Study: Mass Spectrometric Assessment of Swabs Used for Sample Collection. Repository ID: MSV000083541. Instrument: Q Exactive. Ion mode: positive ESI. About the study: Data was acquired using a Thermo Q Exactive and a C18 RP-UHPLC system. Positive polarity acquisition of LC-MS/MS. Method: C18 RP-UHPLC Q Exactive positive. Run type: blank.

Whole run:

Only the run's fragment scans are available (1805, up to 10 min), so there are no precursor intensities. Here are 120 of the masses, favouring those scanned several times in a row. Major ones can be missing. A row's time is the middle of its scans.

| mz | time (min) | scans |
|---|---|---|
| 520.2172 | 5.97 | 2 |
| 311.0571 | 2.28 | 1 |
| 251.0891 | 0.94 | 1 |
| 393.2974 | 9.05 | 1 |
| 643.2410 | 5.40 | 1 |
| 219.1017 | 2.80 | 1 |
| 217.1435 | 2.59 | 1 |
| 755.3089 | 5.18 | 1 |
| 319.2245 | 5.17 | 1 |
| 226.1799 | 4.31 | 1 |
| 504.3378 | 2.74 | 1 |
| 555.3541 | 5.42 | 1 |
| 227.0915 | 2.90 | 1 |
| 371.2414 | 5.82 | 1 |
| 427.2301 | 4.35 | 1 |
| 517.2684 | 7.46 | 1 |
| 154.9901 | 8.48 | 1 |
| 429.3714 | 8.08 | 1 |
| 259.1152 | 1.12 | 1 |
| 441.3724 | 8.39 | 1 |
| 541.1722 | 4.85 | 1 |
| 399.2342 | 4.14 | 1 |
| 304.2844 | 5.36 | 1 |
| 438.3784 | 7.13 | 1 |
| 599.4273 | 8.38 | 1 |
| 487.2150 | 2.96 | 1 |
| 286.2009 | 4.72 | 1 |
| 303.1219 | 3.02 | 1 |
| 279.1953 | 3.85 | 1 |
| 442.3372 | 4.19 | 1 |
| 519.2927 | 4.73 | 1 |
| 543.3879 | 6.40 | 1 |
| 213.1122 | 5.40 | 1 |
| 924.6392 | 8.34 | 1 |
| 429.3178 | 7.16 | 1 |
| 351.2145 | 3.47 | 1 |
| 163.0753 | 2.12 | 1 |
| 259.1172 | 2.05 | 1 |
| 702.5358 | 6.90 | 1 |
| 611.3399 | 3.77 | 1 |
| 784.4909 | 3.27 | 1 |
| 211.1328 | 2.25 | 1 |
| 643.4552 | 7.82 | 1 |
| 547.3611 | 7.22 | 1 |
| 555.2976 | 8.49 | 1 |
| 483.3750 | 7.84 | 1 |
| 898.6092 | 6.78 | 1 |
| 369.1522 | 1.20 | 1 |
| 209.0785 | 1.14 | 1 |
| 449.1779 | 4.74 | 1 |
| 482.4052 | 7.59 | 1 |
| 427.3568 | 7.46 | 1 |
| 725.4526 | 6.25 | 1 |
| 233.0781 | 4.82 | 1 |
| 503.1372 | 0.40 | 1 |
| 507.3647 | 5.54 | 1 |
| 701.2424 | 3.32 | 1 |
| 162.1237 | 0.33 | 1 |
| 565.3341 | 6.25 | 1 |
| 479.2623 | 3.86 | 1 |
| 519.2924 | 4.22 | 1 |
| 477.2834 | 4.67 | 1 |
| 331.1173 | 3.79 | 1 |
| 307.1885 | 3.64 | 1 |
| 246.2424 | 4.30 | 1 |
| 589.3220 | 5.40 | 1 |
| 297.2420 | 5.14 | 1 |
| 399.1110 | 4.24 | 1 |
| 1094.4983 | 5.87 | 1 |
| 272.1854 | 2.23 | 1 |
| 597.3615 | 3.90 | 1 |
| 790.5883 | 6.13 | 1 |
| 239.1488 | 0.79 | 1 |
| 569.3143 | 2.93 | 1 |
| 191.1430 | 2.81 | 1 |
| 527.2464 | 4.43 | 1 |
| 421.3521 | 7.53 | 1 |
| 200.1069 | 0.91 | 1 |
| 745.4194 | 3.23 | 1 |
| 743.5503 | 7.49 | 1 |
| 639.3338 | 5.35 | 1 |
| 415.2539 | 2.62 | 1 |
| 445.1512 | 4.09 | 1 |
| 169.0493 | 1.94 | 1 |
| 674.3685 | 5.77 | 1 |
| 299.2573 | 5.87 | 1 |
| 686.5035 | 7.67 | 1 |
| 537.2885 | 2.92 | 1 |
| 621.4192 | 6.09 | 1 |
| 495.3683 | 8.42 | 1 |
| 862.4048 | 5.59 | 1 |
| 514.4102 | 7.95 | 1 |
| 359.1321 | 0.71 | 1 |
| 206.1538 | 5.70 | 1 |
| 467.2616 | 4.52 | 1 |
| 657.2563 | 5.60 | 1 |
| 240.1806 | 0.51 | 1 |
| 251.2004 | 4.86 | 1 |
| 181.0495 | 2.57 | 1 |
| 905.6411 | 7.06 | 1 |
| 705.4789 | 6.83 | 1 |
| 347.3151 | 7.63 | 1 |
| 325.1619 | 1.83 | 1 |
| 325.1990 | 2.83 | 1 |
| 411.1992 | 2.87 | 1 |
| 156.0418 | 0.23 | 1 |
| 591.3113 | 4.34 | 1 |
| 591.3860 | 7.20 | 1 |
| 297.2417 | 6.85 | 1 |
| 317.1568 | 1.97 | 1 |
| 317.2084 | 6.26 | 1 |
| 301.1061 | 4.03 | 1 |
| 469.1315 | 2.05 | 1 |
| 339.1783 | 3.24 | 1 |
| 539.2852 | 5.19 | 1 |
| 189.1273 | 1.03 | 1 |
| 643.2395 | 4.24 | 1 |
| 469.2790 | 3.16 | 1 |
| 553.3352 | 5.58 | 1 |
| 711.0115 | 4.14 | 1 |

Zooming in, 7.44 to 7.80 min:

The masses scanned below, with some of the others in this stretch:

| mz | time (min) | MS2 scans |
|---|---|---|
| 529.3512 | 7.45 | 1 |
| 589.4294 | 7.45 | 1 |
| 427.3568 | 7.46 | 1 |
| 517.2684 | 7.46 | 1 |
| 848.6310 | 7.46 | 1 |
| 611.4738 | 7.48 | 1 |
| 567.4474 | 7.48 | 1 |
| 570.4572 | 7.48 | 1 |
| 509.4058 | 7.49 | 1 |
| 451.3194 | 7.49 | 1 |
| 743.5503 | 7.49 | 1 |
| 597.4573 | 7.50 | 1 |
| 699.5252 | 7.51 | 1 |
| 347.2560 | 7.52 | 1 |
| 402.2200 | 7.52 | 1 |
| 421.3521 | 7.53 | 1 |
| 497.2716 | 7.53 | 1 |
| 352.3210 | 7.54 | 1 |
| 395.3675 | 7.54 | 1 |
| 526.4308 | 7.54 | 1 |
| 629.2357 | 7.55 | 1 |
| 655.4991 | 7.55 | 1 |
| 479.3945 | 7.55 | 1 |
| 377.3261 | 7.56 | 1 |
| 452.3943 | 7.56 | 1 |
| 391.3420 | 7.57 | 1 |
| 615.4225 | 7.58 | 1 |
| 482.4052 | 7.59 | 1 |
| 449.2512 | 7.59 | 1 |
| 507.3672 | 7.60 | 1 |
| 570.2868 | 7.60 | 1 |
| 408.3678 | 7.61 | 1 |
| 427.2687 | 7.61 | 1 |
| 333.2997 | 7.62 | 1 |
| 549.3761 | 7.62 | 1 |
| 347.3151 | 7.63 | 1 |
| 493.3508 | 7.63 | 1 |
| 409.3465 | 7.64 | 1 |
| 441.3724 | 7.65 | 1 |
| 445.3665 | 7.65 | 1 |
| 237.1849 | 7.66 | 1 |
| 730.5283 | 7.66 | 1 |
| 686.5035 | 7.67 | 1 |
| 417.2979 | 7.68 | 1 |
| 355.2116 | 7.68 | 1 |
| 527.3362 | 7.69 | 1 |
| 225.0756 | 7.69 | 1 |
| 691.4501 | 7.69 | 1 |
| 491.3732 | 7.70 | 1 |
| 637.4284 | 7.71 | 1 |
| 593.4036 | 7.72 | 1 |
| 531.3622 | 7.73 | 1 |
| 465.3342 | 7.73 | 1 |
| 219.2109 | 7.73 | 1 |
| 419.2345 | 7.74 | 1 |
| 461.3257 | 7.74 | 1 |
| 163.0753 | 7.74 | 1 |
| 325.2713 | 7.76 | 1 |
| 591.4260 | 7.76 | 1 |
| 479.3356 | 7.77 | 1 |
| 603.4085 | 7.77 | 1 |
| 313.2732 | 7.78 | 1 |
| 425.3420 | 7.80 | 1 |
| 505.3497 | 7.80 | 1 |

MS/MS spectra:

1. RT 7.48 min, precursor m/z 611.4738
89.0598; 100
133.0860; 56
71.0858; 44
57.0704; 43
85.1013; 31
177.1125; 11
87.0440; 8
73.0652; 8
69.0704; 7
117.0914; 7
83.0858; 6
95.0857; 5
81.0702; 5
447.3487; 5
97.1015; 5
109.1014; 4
Tentatively CCCCCCCCCCCCCCOCCOCCOCCOCCOCCOCCOCCOCCOCCO or a related isomer (C32H66O10, [M+H]+). Estimated probability 0.55. Class: Organooxygen compounds.
Peak assignments: 177.1125: C8H17O4+; 133.0860: C6H13O3+; 117.0914: C6H13O2+; 109.1014: C8H13+; 97.1015: C7H13+; 95.0857: C7H11+; 89.0598: C4H9O2+; 87.0440: C4H7O2+; 85.1013: C6H13+; 83.0858: C6H11+; 81.0702: C6H9+; 73.0652: C4H9O+; 71.0858: C5H11+; 69.0704: C5H9+; 57.0704: C4H9+

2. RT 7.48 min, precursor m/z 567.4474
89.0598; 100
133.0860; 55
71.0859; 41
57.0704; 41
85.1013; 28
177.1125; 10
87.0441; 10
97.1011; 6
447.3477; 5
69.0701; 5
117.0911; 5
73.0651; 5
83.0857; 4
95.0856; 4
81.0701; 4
Tentatively CCCCCCCCCCCCCCOCCOCCOCCOCCOCCOCCOCCOCCO or a related isomer (C30H62O9, [M+H]+). Estimated probability 0.51. Class: Organooxygen compounds.
Peak assignments: 177.1125: C8H17O4+; 133.0860: C6H13O3+; 117.0911: C6H13O2+; 97.1011: C7H13+; 95.0856: C7H11+; 89.0598: C4H9O2+; 87.0441: C4H7O2+; 85.1013: C6H13+; 83.0857: C6H11+; 81.0701: C6H9+; 73.0651: C4H9O+; 71.0859: C5H11+; 69.0701: C5H9+; 57.0704: C4H9+

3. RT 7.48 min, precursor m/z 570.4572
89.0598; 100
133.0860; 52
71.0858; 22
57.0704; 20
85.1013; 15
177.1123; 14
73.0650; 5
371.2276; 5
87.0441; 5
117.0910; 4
Tentatively CCCCCCCCCCCCCOCCOCCOCCOCCOCCOCCOCCOCCO or a related isomer (C29H60O9, [M+NH4]+). Estimated probability 0.52. Class: Organooxygen compounds.
Ranked candidates for C29H60O9 [M+NH4]+: CCCCCCCCCCCCCOCCOCCOCCOCCOCCOCCOCCOCCO, p=0.41; CC(C)CCCCCCCCCCOCCOCCOCCOCCOCCOCCOCCOCCO, p=0.10; not listed, p=0.49
Peak assignments: 371.2276: C16H35O9+; 177.1123: C8H17O4+; 133.0860: C6H13O3+; 117.0910: C6H13O2+; 89.0598: C4H9O2+; 87.0441: C4H7O2+; 85.1013: C6H13+; 73.0650: C4H9O+; 71.0858: C5H11+; 57.0704: C4H9+

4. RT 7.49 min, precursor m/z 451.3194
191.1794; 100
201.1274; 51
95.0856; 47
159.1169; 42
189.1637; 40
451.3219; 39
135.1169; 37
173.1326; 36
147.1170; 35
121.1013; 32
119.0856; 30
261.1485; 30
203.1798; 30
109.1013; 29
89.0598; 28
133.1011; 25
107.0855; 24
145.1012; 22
Tentative composition C28H44NaO3+. Another ion of the same compound would help confirm this. Estimated probability 0.75.
Peak assignments: 451.3219: C28H44NaO3+ precursor; 261.1485: C16H21O3+; 203.1798: C15H23+; 201.1274: C14H17O+; 191.1794: C14H23+; 189.1637: C14H21+; 173.1326: C13H17+; 159.1169: C12H15+; 147.1170: C11H15+; 145.1012: C11H13+; 135.1169: C10H15+; 133.1011: C10H13+; 121.1013: C9H13+; 119.0856: C9H11+; 109.1013: C8H13+; 107.0855: C8H11+; 95.0856: C7H11+

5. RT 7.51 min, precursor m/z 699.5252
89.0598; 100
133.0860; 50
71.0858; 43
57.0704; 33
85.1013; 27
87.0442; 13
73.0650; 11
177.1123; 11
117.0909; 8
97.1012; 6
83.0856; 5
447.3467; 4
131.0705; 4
Tentatively CCCCCCCCCCCCCCOCCOCCOCCOCCOCCOCCOCCOCCOCCOCCOCCO or a related isomer (C36H74O12, [M+H]+). Estimated probability 0.54. Class: Organooxygen compounds.
Peak assignments: 177.1123: C8H17O4+; 133.0860: C6H13O3+; 131.0705: C6H11O3+; 117.0909: C6H13O2+; 97.1012: C7H13+; 89.0598: C4H9O2+; 87.0442: C4H7O2+; 85.1013: C6H13+; 83.0856: C6H11+; 73.0650: C4H9O+; 71.0858: C5H11+; 57.0704: C4H9+

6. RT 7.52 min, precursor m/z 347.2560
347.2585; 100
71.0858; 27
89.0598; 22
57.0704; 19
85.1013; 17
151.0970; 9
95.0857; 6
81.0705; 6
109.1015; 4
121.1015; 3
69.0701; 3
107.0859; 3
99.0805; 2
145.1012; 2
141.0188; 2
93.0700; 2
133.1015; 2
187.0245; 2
Low-mass fragments fit 145.1012 C11H13+, 141.0188 C6H5O4+, 133.1015 C10H13+, 121.1015 C9H13+, 109.1015 C8H13+, 107.0859 C8H11+, 99.0805 C6H11O+, 95.0857 C7H11+, 93.0700 C7H9+, 89.0598 C4H9O2+, 85.1013 C6H13+, 81.0705 C6H9+, 71.0858 C5H11+, 69.0701 C5H9+, 57.0704 C4H9+. Possible markers: 89.0598 (polyethylene glycol unit). Formula candidates: C22H35O3+ 0.29. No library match.

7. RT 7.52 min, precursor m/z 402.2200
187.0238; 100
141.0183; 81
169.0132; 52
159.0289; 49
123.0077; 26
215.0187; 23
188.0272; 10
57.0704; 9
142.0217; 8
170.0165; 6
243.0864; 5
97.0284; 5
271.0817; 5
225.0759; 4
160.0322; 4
Low-mass fragments fit 97.0284 C5H5O2+, 57.0704 C4H9+. Formula: undetermined. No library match.

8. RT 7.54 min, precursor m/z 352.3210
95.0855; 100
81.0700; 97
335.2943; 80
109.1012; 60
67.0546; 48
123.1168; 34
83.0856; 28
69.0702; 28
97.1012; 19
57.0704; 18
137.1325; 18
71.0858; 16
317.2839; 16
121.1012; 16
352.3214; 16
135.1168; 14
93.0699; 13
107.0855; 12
A weak lead: FA 22:3, C22H38O2, [M+NH4]+. Estimated probability 0.54.
Peak assignments: 352.3214: C22H42NO2+ precursor; 335.2943: C22H39O2+ (NH3 lost); 317.2839: C22H37O+ (H2O + NH3 lost); 137.1325: C10H17+; 135.1168: C10H15+; 123.1168: C9H15+; 121.1012: C9H13+; 109.1012: C8H13+; 107.0855: C8H11+; 97.1012: C7H13+; 95.0855: C7H11+; 93.0699: C7H9+; 83.0856: C6H11+; 81.0700: C6H9+; 71.0858: C5H11+; 69.0702: C5H9+; 67.0546: C5H7+; 57.0704: C4H9+

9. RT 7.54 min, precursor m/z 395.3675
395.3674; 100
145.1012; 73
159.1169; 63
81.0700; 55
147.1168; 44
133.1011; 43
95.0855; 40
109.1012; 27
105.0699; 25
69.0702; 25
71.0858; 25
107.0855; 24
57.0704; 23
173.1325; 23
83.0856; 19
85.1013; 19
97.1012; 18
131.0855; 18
C29H47+; most likely C29H50O2 as [M+H-2H2O]+. No structure assigned. Estimated probability 0.86. Class: Steroids and steroid derivatives.
Peak assignments: 395.3674: C29H47+ precursor; 173.1325: C13H17+; 159.1169: C12H15+; 147.1168: C11H15+; 145.1012: C11H13+; 133.1011: C10H13+; 131.0855: C10H11+; 109.1012: C8H13+; 107.0855: C8H11+; 105.0699: C8H9+; 97.1012: C7H13+; 95.0855: C7H11+; 85.1013: C6H13+; 83.0856: C6H11+; 81.0700: C6H9+; 71.0858: C5H11+; 69.0702: C5H9+; 57.0704: C4H9+

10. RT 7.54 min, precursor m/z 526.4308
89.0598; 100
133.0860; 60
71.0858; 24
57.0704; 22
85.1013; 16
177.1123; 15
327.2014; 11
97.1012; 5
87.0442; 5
Tentatively CCCCCCCCCCCCCOCCOCCOCCOCCOCCOCCOCCO or a related isomer (C27H56O8, [M+NH4]+). Estimated probability 0.68. Class: Organooxygen compounds.
Peak assignments: 327.2014: C14H31O8+; 97.1012: C7H13+; 87.0442: C4H7O2+; 85.1013: C6H13+; 71.0858: C5H11+; 57.0704: C4H9+

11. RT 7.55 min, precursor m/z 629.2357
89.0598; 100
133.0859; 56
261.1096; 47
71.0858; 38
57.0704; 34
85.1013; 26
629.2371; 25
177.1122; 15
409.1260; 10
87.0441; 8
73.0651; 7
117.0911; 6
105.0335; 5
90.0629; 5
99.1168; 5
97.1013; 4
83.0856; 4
Low-mass fragments fit 133.0859 C6H13O3+, 117.0911 C6H13O2+, 89.0598 C4H9O2+, 87.0441 C4H7O2+, 85.1013 C6H13+, 73.0651 C4H9O+, 71.0858 C5H11+, 57.0704 C4H9+. Possible markers: 133.0859 (polyethylene glycol unit), 89.0598 (polyethylene glycol unit). Formula candidates: C29H42O13P+ 0.17. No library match.

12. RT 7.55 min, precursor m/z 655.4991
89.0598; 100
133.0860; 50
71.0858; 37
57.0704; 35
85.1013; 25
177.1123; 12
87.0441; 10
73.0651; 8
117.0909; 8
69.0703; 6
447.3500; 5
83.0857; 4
Tentatively CCCCCCCCCCCCCCOCCOCCOCCOCCOCCOCCOCCOCCOCCOCCO or a related isomer (C34H70O11, [M+H]+). Estimated probability 0.68. Class: Organooxygen compounds.
Peak assignments: 177.1123: C8H17O4+; 133.0860: C6H13O3+; 117.0909: C6H13O2+; 89.0598: C4H9O2+; 87.0441: C4H7O2+; 85.1013: C6H13+; 83.0857: C6H11+; 73.0651: C4H9O+; 71.0858: C5H11+; 69.0703: C5H9+; 57.0704: C4H9+

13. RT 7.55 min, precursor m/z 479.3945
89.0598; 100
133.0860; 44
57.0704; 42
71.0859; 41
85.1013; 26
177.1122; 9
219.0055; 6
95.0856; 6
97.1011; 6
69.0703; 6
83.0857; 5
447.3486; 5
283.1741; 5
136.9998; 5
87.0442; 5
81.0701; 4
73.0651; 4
Tentatively 3,6,9,12,15,18-Hexaoxadotriacontan-1-ol, CCCCCCCCCCCCCCOCCOCCOCCOCCOCCOCCO or a related isomer (C26H54O7, [M+H]+). Estimated probability 0.65. Class: Organooxygen compounds.
Peak assignments: 283.1741: C12H27O7+; 97.1011: C7H13+; 95.0856: C7H11+; 87.0442: C4H7O2+; 85.1013: C6H13+; 83.0857: C6H11+; 81.0701: C6H9+; 73.0651: C4H9O+; 71.0859: C5H11+; 69.0703: C5H9+; 57.0704: C4H9+

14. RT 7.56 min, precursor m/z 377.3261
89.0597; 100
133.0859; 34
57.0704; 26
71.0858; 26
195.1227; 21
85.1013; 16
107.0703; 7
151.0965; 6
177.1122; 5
Tentatively 2-[2-[2-(2-tridecoxyethoxy)ethoxy]ethoxy]ethanol, CCCCCCCCCCCCCOCCOCCOCCOCCO or a related isomer (C21H44O5, [M+H]+). Estimated probability 0.58. Class: Organooxygen compounds.
Peak assignments: 195.1227: C8H19O5+; 151.0965: C6H15O4+; 107.0703: C4H11O3+; 85.1013: C6H13+; 71.0858: C5H11+; 57.0704: C4H9+

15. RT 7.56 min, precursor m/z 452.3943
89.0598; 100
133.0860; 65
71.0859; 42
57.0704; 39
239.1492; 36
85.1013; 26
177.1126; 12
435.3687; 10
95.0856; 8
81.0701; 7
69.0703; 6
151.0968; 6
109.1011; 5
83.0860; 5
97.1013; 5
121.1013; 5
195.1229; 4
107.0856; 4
Tentatively CCCCCCCCCCCCCCOCCOCCOCCOCCOCCO or a related isomer (C24H50O6, [M+NH4]+). Estimated probability 0.54. Class: Organooxygen compounds.
Peak assignments: 435.3687: C24H51O6+ (NH3 lost); 239.1492: C10H23O6+; 195.1229: C8H19O5+; 151.0968: C6H15O4+; 121.1013: C9H13+; 109.1011: C8H13+; 107.0856: C8H11+; 97.1013: C7H13+; 95.0856: C7H11+; 85.1013: C6H13+; 83.0860: C6H11+; 81.0701: C6H9+; 71.0859: C5H11+; 69.0703: C5H9+; 57.0704: C4H9+

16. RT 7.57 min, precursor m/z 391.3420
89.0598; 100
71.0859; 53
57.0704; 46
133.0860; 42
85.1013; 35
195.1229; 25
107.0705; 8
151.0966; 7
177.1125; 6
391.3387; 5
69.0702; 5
Composition C22H47O5+; not identified further. Estimated probability 1.00. Class: Organooxygen compounds.
Peak assignments: 391.3387: C22H47O5+ precursor; 195.1229: C8H19O5+; 151.0966: C6H15O4+; 107.0705: C4H11O3+; 85.1013: C6H13+; 71.0859: C5H11+; 69.0702: C5H9+; 57.0704: C4H9+

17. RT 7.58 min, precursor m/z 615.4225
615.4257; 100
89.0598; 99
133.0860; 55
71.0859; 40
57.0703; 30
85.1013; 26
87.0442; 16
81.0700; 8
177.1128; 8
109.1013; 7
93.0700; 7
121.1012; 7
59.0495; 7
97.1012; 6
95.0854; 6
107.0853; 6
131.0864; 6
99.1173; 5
C35H60NaO7+; most likely C35H60O7 as [M+Na]+. No structure assigned. This scan alone may not settle the call. Estimated probability 0.72.
Peak assignments: 615.4257: C35H60NaO7+ precursor; 131.0864: C10H11+; 121.1012: C9H13+; 109.1013: C8H13+; 107.0853: C8H11+; 99.1173: C7H15+; 97.1012: C7H13+; 95.0854: C7H11+; 93.0700: C7H9+; 87.0442: C4H7O2+; 85.1013: C6H13+; 81.0700: C6H9+; 71.0859: C5H11+; 59.0495: C3H7O+; 57.0703: C4H9+

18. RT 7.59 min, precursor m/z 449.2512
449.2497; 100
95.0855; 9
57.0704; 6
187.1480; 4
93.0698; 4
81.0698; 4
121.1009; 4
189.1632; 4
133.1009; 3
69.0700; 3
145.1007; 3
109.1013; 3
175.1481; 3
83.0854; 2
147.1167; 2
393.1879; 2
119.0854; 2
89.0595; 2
Losses from the precursor: C4H8 to 393.1879. Low-mass fragments fit 147.1167 C11H15+, 145.1007 C11H13+, 133.1009 C10H13+, 121.1009 C9H13+, 119.0854 C9H11+, 109.1013 C8H13+, 95.0855 C7H11+, 93.0698 C7H9+, 89.0595 C4H9O2+, 83.0854 C6H11+, 81.0698 C6H9+, 69.0700 C5H9+, 57.0704 C4H9+. Possible markers: 89.0595 (polyethylene glycol unit). Formula candidates: C23H38NaO7+ 0.17; C25H37O7+ 0.16. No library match.

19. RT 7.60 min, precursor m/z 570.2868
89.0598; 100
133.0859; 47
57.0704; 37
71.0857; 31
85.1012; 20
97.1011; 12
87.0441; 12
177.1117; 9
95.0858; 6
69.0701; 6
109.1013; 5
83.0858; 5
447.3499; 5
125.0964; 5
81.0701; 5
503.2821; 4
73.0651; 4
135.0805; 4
Tentative composition C27H44N3O8S+. The call may need more than this one scan. Estimated probability 0.55.
Peak assignments: 135.0805: C9H11O+; 109.1013: C8H13+; 97.1011: C7H13+; 95.0858: C7H11+; 87.0441: C4H7O2+; 85.1012: C6H13+; 83.0858: C6H11+; 81.0701: C6H9+; 73.0651: C4H9O+; 71.0857: C5H11+; 69.0701: C5H9+; 57.0704: C4H9+

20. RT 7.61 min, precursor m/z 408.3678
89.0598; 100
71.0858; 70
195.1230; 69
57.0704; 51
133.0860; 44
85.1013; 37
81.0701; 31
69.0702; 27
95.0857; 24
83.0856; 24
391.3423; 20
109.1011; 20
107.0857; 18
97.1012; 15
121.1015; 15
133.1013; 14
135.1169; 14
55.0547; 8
Tentatively 2-[2-[2-(2-tetradecoxyethoxy)ethoxy]ethoxy]ethanol, CCCCCCCCCCCCCCOCCOCCOCCOCCO or a related isomer (C22H46O5, [M+NH4]+). Estimated probability 0.63. Class: Organooxygen compounds.
Peak assignments: 391.3423: C22H47O5+ (NH3 lost); 195.1230: C8H19O5+; 135.1169: C10H15+; 133.1013: C10H13+; 121.1015: C9H13+; 109.1011: C8H13+; 107.0857: C8H11+; 97.1012: C7H13+; 95.0857: C7H11+; 85.1013: C6H13+; 83.0856: C6H11+; 81.0701: C6H9+; 71.0858: C5H11+; 69.0702: C5H9+; 57.0704: C4H9+; 55.0547: C4H7+

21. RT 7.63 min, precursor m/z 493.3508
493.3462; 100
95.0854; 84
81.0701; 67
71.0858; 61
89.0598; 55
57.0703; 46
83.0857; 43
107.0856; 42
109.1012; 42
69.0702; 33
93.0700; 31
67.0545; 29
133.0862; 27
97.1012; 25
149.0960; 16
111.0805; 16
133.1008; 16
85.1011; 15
Formula candidates: C29H49O6+ 0.82. If C29H49O6+: fragments: 149.0960 C10H13O+, 133.1008 C10H13+, 111.0805 C7H11O+, 109.1012 C8H13+, 107.0856 C8H11+, 97.1012 C7H13+, 95.0854 C7H11+, 93.0700 C7H9+, 85.1011 C6H13+, 83.0857 C6H11+, 81.0701 C6H9+, 71.0858 C5H11+, 69.0702 C5H9+, 67.0545 C5H7+, 57.0703 C4H9+. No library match.

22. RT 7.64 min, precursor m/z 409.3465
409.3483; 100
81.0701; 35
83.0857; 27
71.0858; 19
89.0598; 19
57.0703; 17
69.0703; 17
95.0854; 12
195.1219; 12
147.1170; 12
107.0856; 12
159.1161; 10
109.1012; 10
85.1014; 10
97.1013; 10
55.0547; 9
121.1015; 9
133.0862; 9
Composition C29H45O+; not identified further. Possibly formed in the source. Estimated probability 0.91.
Peak assignments: 409.3483: C29H45O+ precursor; 159.1161: C12H15+; 147.1170: C11H15+; 121.1015: C9H13+; 109.1012: C8H13+; 107.0856: C8H11+; 97.1013: C7H13+; 95.0854: C7H11+; 85.1014: C6H13+; 83.0857: C6H11+; 81.0701: C6H9+; 71.0858: C5H11+; 69.0703: C5H9+; 57.0703: C4H9+; 55.0547: C4H7+

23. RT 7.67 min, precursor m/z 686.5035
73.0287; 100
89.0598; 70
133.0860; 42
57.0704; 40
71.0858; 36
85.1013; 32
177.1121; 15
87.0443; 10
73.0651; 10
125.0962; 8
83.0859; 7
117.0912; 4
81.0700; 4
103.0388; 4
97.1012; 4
C34H72NO12+; most likely C34H68O12 as [M+NH4]+. No structure assigned. Estimated probability 0.98. Class: Carboxylic acids and derivatives.
Ranked candidates for C34H68O12 [M+NH4]+: CCCCCCCCCCCCCOCCOCCOCCOCCOCCOCCOCCOCCOCCOCCC(=O)O, p=0.17; CCCCCCCCCCCCCOCCOCCOCCOCCOCCOCCOCCOCCOCCOCCOC=O (in silico), p=0.12; not listed, p=0.71
Peak assignments: 177.1121: C8H17O4+; 133.0860: C6H13O3+; 117.0912: C6H13O2+; 103.0388: C4H7O3+; 97.1012: C7H13+; 89.0598: C4H9O2+; 87.0443: C4H7O2+; 85.1013: C6H13+; 83.0859: C6H11+; 81.0700: C6H9+; 73.0651: C4H9O+; 73.0287: C3H5O2+; 71.0858: C5H11+; 57.0704: C4H9+

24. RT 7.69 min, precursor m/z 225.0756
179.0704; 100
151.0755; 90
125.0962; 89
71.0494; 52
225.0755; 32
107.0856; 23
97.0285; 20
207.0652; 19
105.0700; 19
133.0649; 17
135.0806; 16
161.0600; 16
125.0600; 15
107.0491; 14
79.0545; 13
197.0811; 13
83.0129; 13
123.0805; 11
Composition C11H13O5+; not identified further. Estimated probability 1.00.
Peak assignments: 225.0755: C11H13O5+ precursor; 207.0652: C11H11O4+ (H2O lost); 197.0811: C10H13O4+ (CO lost); 179.0704: C10H11O3+ (CH2O2 lost); 161.0600: C10H9O2+ (CH2O2 + H2O lost); 151.0755: C9H11O2+ (C2H2O3 lost); 135.0806: C9H11O+ (C2H2O4 lost); 133.0649: C9H9O+ (C2H4O4 lost); 125.0600: C7H9O2+; 107.0856: C8H11+; 107.0491: C7H7O+; 105.0700: C8H9+; 97.0285: C5H5O2+; 83.0129: C4H3O2+; 79.0545: C6H7+; 71.0494: C4H7O+

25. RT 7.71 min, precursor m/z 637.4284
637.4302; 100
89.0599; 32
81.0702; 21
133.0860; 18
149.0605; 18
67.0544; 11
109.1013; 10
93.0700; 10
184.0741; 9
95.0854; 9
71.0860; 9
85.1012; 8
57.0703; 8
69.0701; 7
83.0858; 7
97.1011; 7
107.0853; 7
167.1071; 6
C34H62NaO9+; most likely C34H62O9 as [M+Na]+. No structure assigned. Another ion of the same compound would help confirm this. Estimated probability 0.91.
Peak assignments: 637.4302: C34H62NaO9+ precursor; 167.1071: C10H15O2+; 149.0605: C9H9O2+; 109.1013: C8H13+; 107.0853: C8H11+; 97.1011: C7H13+; 95.0854: C7H11+; 93.0700: C7H9+; 85.1012: C6H13+; 83.0858: C6H11+; 81.0702: C6H9+; 71.0860: C5H11+; 69.0701: C5H9+; 67.0544: C5H7+; 57.0703: C4H9+

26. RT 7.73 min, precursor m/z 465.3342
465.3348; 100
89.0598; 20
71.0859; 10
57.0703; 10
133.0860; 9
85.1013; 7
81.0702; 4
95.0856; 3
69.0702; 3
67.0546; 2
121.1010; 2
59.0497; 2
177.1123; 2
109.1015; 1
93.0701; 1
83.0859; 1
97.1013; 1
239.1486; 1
Tentative composition C29H46NaO3+. This scan alone may not settle the call. Estimated probability 0.77.
Ranked candidates for C29H46O3 [M+Na]+: Testosterone decanoate, CCCCCCCCCC(=O)OC1CCC2C3CCC4=CC(=O)CCC4(C)C3CCC12C, p=0.06; CC(=O)Oc1cc(C)c2c(c1)C=CC(C)(CCCC(C)CCCC(C)CCCC(C)C)O2, p=0.03; Nandrolone undecanoate, CCCCCCCCCCC(=O)OC1CCC2C3CCC4=CC(=O)CCC4C3CCC12C, p=0.03; not listed, p=0.88
Peak assignments: 465.3348: C29H46NaO3+ precursor; 121.1010: C9H13+; 109.1015: C8H13+; 97.1013: C7H13+; 95.0856: C7H11+; 93.0701: C7H9+; 85.1013: C6H13+; 83.0859: C6H11+; 81.0702: C6H9+; 71.0859: C5H11+; 69.0702: C5H9+; 67.0546: C5H7+; 59.0497: C3H7O+; 57.0703: C4H9+

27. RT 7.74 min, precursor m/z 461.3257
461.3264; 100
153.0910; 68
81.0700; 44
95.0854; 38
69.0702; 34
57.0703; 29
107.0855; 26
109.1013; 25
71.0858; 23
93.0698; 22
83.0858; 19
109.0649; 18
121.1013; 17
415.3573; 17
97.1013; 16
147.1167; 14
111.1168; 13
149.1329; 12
Tentative composition C28H45O5+. The call may need more than this one scan. Estimated probability 0.57.
Peak assignments: 461.3264: C28H45O5+ precursor; 153.0910: C9H13O2+; 149.1329: C11H17+; 147.1167: C11H15+; 121.1013: C9H13+; 111.1168: C8H15+; 109.1013: C8H13+; 109.0649: C7H9O+; 107.0855: C8H11+; 97.1013: C7H13+; 95.0854: C7H11+; 93.0698: C7H9+; 83.0858: C6H11+; 81.0700: C6H9+; 71.0858: C5H11+; 69.0702: C5H9+; 57.0703: C4H9+

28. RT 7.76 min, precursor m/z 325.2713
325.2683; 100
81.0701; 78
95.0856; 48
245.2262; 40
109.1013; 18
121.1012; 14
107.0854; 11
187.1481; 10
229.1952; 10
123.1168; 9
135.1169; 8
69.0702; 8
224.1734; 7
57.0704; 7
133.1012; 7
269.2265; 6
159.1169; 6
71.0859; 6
Low-mass fragments fit 123.1168 C9H15+, 121.1012 C9H13+, 109.1013 C8H13+, 107.0854 C8H11+, 95.0856 C7H11+, 81.0701 C6H9+, 71.0859 C5H11+, 69.0702 C5H9+, 57.0704 C4H9+. Formula candidates: C18H38NaO3+ 0.09. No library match.

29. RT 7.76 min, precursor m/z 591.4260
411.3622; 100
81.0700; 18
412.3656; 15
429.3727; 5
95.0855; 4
Tentatively CCC(CCC(C)C1CCC2C3C(=O)C=C4CC(OC5OC(CO)C(O)C(O)C5O)CCC4(C)C3CCC12C)C(C)C or a related isomer (C35H58O7, [M+H]+). Estimated probability 0.67. Class: Steroids and steroid derivatives.
Peak assignments: 429.3727: C29H49O2+; 411.3622: C29H47O+; 95.0855: C7H11+; 81.0700: C6H9+

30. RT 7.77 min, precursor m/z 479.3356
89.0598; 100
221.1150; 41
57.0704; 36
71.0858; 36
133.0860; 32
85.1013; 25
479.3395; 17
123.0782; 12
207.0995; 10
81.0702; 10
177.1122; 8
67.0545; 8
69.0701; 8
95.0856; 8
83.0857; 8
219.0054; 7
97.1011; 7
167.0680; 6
Low-mass fragments fit 133.0860 C6H13O3+, 97.1011 C7H13+, 95.0856 C7H11+, 89.0598 C4H9O2+, 85.1013 C6H13+, 83.0857 C6H11+, 81.0702 C6H9+, 71.0858 C5H11+, 69.0701 C5H9+, 67.0545 C5H7+, 57.0704 C4H9+. Possible markers: 133.0860 (polyethylene glycol unit), 89.0598 (polyethylene glycol unit). Formula: undetermined. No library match.

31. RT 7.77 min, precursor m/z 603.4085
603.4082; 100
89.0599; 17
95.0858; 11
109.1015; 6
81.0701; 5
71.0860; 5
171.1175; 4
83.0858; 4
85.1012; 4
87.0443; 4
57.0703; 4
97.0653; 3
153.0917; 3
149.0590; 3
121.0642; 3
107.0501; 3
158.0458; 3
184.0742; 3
C30H60NaO10+; most likely C30H60O10 as [M+Na]+. No structure assigned. Another ion of the same compound would help confirm this. Estimated probability 0.82.
Peak assignments: 603.4082: C30H60NaO10+ precursor; 171.1175: C13H15+; 153.0917: C9H13O2+; 149.0590: C9H9O2+; 121.0642: C8H9O+; 109.1015: C8H13+; 107.0501: C7H7O+; 97.0653: C6H9O+; 95.0858: C7H11+; 89.0599: C4H9O2+; 87.0443: C4H7O2+; 85.1012: C6H13+; 83.0858: C6H11+; 81.0701: C6H9+; 71.0860: C5H11+; 57.0703: C4H9+

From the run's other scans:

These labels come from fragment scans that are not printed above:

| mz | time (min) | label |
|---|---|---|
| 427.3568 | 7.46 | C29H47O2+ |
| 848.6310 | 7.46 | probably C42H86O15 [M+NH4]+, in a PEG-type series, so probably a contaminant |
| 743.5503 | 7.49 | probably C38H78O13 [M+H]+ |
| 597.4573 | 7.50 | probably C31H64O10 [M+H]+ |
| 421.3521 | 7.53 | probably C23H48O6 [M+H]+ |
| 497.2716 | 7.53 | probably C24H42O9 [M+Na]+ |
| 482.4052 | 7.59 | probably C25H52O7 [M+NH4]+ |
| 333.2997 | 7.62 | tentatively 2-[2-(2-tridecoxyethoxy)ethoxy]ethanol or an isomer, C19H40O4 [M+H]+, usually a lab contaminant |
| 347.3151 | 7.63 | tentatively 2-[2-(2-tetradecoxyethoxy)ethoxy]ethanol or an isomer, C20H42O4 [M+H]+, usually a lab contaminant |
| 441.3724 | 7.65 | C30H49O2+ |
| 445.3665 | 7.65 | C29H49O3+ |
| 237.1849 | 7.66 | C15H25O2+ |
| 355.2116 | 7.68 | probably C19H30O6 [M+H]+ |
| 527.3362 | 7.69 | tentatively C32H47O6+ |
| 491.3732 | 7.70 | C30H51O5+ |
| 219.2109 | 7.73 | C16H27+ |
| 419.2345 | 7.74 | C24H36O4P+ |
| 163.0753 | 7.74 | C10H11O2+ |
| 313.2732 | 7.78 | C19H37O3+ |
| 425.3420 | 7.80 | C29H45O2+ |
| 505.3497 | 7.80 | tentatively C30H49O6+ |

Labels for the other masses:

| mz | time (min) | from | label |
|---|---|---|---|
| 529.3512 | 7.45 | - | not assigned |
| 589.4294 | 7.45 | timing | probably [M+Na]+ of the molecule that gives 567.4474 (tentatively CCCCCCCCCCCCCCOCCOCCOCCOCCOCCOCCOCCOCCO or an isomer), usually a lab contaminant |
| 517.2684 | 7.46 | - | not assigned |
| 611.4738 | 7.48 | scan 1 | tentatively CCCCCCCCCCCCCCOCCOCCOCCOCCOCCOCCOCCOCCOCCO or an isomer, C32H66O10 [M+H]+, usually a lab contaminant |
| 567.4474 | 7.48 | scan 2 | tentatively CCCCCCCCCCCCCCOCCOCCOCCOCCOCCOCCOCCOCCO or an isomer, C30H62O9 [M+H]+, usually a lab contaminant |
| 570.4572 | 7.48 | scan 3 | tentatively CCCCCCCCCCCCCOCCOCCOCCOCCOCCOCCOCCOCCO or an isomer, C29H60O9 [M+NH4]+, usually a lab contaminant |
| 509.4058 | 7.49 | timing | probably [M+H]+ of the molecule that gives 526.4308 (tentatively CCCCCCCCCCCCCOCCOCCOCCOCCOCCOCCOCCO or an isomer), usually a lab contaminant |
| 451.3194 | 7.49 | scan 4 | tentatively C28H44NaO3+ |
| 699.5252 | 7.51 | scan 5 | tentatively CCCCCCCCCCCCCCOCCOCCOCCOCCOCCOCCOCCOCCOCCOCCOCCO or an isomer, C36H74O12 [M+H]+, usually a lab contaminant |
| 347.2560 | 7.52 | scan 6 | not assigned |
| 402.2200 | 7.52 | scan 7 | not assigned |
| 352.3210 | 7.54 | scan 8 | tentatively FA 22:3, C22H38O2 [M+NH4]+ |
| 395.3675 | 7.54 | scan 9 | probably C29H50O2 [M+H-2H2O]+ |
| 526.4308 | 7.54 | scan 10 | tentatively CCCCCCCCCCCCCOCCOCCOCCOCCOCCOCCOCCO or an isomer, C27H56O8 [M+NH4]+, usually a lab contaminant |
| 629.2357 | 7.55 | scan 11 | not assigned |
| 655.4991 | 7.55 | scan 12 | tentatively CCCCCCCCCCCCCCOCCOCCOCCOCCOCCOCCOCCOCCOCCOCCO or an isomer, C34H70O11 [M+H]+, usually a lab contaminant |
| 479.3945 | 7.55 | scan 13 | tentatively 3,6,9,12,15,18-Hexaoxadotriacontan-1-ol or an isomer, C26H54O7 [M+H]+, usually a lab contaminant |
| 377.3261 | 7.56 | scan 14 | tentatively 2-[2-[2-(2-tridecoxyethoxy)ethoxy]ethoxy]ethanol or an isomer, C21H44O5 [M+H]+, usually a lab contaminant |
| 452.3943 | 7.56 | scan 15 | tentatively CCCCCCCCCCCCCCOCCOCCOCCOCCOCCO or an isomer, C24H50O6 [M+NH4]+, usually a lab contaminant |
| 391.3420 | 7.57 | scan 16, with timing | probably [M+H]+ of the molecule that gives 408.3678 (C22H46O5), usually a lab contaminant |
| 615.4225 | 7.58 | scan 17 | probably C35H60O7 [M+Na]+ |
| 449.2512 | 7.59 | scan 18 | not assigned |
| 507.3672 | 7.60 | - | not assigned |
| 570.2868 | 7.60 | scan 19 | tentatively C27H44N3O8S+ |
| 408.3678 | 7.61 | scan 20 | tentatively 2-[2-[2-(2-tetradecoxyethoxy)ethoxy]ethoxy]ethanol or an isomer, C22H46O5 [M+NH4]+, usually a lab contaminant |
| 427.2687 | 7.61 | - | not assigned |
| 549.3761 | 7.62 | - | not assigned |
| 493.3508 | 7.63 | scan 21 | not assigned |
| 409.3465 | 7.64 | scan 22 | probably C29H45O+ |
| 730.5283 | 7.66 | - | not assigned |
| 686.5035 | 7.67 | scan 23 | probably C34H68O12 [M+NH4]+ |
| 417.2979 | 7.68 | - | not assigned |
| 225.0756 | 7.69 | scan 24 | C11H13O5+ |
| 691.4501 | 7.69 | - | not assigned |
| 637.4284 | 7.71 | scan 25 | probably C34H62O9 [M+Na]+ |
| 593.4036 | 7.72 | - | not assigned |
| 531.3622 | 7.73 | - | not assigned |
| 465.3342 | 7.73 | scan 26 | tentatively C29H46NaO3+ |
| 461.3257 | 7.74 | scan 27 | tentatively C28H45O5+ |
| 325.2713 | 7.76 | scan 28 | not assigned |
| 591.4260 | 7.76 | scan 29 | tentatively CCC(CCC(C)C1CCC2C3C(=O)C=C4CC(OC5OC(CO)C(O)C(O)C5O)CCC4(C)C3CCC12C)C(C)C or an isomer, C35H58O7 [M+H]+ |
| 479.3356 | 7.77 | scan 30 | not assigned |
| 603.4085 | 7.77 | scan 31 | probably C30H60O10 [M+Na]+ |

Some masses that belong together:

- At 7.48 min, 2 masses probably come from one molecule, tentatively CCCCCCCCCCCCCCOCCOCCOCCOCCOCCOCCOCCOCCO or an isomer (C30H62O9), usually a lab contaminant: 567.4474 [M+H]+ and 589.4294 [M+Na]+.
- At 7.54 min, 2 masses probably come from one molecule, tentatively CCCCCCCCCCCCCOCCOCCOCCOCCOCCOCCOCCO or an isomer (C27H56O8), usually a lab contaminant: 526.4308 [M+NH4]+ and 509.4058 [M+H]+.
- At 7.61 min, 2 masses probably come from one molecule, tentatively 2-[2-[2-(2-tetradecoxyethoxy)ethoxy]ethoxy]ethanol or an isomer (C22H46O5), usually a lab contaminant: 408.3678 [M+NH4]+ and 391.3420 [M+H]+.